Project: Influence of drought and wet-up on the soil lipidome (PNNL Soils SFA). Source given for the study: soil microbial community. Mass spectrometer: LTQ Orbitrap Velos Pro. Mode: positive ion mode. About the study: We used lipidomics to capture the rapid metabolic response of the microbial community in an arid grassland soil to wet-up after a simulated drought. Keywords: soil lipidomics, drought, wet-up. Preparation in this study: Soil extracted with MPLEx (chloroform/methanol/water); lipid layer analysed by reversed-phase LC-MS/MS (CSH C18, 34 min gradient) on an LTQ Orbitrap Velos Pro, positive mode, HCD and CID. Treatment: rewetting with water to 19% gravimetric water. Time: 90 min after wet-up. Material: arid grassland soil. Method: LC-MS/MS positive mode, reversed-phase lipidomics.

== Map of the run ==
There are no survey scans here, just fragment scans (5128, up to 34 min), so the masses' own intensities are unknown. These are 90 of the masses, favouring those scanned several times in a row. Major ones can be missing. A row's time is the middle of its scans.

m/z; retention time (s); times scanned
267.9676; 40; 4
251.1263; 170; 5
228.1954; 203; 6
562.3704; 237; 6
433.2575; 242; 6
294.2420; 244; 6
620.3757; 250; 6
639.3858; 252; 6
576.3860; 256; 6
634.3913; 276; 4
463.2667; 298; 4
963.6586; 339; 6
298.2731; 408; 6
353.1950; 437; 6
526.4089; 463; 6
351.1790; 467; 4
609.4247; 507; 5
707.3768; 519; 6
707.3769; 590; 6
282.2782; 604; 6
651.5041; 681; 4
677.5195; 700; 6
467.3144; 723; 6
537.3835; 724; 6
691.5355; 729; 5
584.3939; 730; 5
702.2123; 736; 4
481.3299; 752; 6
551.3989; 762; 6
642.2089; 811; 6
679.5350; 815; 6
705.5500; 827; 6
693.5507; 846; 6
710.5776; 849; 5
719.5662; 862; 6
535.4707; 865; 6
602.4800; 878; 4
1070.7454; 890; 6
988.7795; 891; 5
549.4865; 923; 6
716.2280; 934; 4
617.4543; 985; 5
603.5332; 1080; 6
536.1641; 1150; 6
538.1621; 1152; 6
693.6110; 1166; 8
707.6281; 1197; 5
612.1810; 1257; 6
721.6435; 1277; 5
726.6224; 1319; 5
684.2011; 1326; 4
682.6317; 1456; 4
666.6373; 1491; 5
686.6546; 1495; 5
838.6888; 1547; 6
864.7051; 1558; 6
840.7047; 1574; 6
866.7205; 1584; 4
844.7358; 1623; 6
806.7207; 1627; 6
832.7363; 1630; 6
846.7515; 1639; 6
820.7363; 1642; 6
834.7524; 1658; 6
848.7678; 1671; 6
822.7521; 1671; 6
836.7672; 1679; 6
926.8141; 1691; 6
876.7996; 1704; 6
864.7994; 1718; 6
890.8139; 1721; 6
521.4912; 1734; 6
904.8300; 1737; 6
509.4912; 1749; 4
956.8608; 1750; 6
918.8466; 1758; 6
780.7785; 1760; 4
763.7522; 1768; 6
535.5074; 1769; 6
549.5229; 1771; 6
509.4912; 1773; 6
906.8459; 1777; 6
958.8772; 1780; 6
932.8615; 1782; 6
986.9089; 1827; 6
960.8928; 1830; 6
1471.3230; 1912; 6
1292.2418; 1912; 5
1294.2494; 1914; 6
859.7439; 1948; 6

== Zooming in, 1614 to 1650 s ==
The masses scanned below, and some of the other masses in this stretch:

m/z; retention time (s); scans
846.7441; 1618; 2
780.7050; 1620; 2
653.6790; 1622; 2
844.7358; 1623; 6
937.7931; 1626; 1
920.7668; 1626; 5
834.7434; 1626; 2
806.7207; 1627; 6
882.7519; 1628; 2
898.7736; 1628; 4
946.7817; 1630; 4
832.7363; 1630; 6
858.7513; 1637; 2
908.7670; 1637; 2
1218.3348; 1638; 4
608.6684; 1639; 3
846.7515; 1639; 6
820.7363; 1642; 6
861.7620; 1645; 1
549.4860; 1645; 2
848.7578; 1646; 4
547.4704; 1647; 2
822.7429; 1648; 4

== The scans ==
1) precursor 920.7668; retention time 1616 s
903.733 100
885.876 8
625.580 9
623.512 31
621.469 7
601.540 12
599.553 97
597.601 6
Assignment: Ion formula probably C59H102NO6+.
Peak assignments:
  623.512 C37H69NO6+•
  601.540 C36H73O6+
  599.553 C44H71+

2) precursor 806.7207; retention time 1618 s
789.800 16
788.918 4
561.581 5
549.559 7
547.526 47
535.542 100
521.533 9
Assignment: Ion formula probably C50H96NO6+.
Peak assignments:
  549.559 C37H73O2+
  535.542 C36H71O2+

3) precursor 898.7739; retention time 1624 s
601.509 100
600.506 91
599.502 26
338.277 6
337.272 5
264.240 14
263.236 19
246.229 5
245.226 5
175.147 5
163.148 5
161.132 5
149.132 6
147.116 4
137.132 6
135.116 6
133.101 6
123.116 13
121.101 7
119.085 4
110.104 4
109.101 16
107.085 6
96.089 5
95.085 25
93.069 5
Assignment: The ion is C57H102NO6+. The selected precursor is its M+2 isotope peak.

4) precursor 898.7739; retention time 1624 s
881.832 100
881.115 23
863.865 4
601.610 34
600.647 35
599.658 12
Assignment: Ion formula probably C57H102NO6+. The selected precursor is its M+2 isotope peak.

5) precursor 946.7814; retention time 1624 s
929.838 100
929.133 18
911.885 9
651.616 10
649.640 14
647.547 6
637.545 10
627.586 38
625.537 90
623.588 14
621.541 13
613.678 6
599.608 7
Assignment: Ion formula probably C61H104NO6+.

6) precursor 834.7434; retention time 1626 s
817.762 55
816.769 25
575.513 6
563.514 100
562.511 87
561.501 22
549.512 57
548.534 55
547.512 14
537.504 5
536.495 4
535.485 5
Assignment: Ion formula probably C52H98NO6+. The selected precursor is its M+2 isotope peak.

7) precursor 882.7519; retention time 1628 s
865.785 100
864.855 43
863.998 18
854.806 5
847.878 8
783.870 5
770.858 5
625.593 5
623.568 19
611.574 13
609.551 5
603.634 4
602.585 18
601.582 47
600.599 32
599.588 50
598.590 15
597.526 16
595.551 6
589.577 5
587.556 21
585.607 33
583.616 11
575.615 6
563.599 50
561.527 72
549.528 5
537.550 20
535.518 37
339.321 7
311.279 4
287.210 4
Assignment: Ion formula probably C56H100NO6+.

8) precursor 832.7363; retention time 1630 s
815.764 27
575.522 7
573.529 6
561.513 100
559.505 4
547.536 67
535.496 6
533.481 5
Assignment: Ion formula probably C52H98NO6+. This scan alone may not settle the call.

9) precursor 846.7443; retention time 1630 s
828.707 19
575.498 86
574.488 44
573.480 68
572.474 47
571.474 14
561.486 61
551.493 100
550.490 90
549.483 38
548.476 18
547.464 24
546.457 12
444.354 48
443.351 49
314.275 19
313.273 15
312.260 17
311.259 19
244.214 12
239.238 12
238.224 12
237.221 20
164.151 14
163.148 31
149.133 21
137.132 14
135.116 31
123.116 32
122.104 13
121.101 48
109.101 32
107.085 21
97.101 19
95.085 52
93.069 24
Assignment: Ion formula probably C53H98NO6+. The selected precursor is its M+2 isotope peak.

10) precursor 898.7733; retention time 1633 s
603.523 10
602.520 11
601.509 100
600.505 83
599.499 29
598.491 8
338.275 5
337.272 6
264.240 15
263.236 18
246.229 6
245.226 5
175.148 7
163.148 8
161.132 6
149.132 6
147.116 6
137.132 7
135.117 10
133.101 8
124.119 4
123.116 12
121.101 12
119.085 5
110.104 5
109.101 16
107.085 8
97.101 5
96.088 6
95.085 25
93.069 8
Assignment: The ion is C57H102NO6+. The selected precursor is its M+2 isotope peak.

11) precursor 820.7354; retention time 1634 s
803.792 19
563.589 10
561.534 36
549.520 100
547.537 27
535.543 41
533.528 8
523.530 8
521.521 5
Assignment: Ion C51H98NO6+, likely [M+NH4]+ of C51H94O6; structure open.
Peak assignments:
  549.520 C36H69O3+
  535.543 C36H71O2+
  533.528 C36H69O2+

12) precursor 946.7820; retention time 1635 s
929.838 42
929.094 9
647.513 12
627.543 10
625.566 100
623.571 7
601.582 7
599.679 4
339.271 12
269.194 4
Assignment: Ion C61H104NO6+, likely [M+NH4]+ of C61H100O6; structure open. Likely class: Glycerolipids.
Peak assignments:
  647.513 C39H69NO6+•
  625.566 C46H73+
  623.571 C43H75O2+

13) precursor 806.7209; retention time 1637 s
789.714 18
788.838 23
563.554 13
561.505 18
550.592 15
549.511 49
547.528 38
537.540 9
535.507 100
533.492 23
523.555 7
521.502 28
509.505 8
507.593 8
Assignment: Ion formula probably C50H96NO6+.
Peak assignments:
  789.714 C50H95NO5+•
  561.505 C33H69O6+
  550.592 C37H76NO+
  535.507 C35H67O3+
  533.492 C35H65O3+

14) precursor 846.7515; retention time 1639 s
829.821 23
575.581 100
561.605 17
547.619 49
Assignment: The ion is C53H100NO6+. This scan alone may not settle the call.

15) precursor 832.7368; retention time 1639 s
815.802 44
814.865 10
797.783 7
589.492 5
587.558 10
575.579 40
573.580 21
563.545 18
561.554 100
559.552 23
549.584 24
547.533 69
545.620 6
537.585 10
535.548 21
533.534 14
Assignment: Ion formula probably C52H98NO6+.

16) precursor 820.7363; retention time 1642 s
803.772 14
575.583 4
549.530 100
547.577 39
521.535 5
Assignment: Ion formula probably C51H98NO6+. This scan alone may not settle the call.

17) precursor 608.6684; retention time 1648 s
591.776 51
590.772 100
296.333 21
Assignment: Reads as inorganic or metal-containing ion.

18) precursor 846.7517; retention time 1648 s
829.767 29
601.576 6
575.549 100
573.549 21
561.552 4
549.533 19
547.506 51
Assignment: Ion formula probably C53H100NO6+.

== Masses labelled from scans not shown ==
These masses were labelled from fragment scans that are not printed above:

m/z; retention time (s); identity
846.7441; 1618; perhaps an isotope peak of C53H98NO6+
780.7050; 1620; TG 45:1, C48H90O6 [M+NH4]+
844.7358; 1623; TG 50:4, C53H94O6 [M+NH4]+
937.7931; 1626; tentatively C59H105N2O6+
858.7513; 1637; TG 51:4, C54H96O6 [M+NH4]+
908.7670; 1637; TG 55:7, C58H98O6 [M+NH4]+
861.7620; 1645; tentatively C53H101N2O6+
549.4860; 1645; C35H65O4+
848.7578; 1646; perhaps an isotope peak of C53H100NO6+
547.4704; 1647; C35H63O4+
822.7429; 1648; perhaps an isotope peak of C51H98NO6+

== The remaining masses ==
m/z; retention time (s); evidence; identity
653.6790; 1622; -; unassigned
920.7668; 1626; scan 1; tentatively C59H102NO6+
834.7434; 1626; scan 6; perhaps an isotope peak of C52H98NO6+
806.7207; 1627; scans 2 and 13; tentatively C50H96NO6+
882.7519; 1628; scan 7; tentatively C56H100NO6+
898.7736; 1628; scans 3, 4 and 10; perhaps an isotope peak of C57H102NO6+
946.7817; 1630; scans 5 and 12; probably C61H100O6 [M+NH4]+
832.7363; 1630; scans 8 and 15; tentatively C52H98NO6+
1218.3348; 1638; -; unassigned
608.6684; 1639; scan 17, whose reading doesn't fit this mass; unassigned
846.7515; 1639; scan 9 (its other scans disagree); perhaps an isotope peak of C53H98NO6+
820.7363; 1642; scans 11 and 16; probably C51H94O6 [M+NH4]+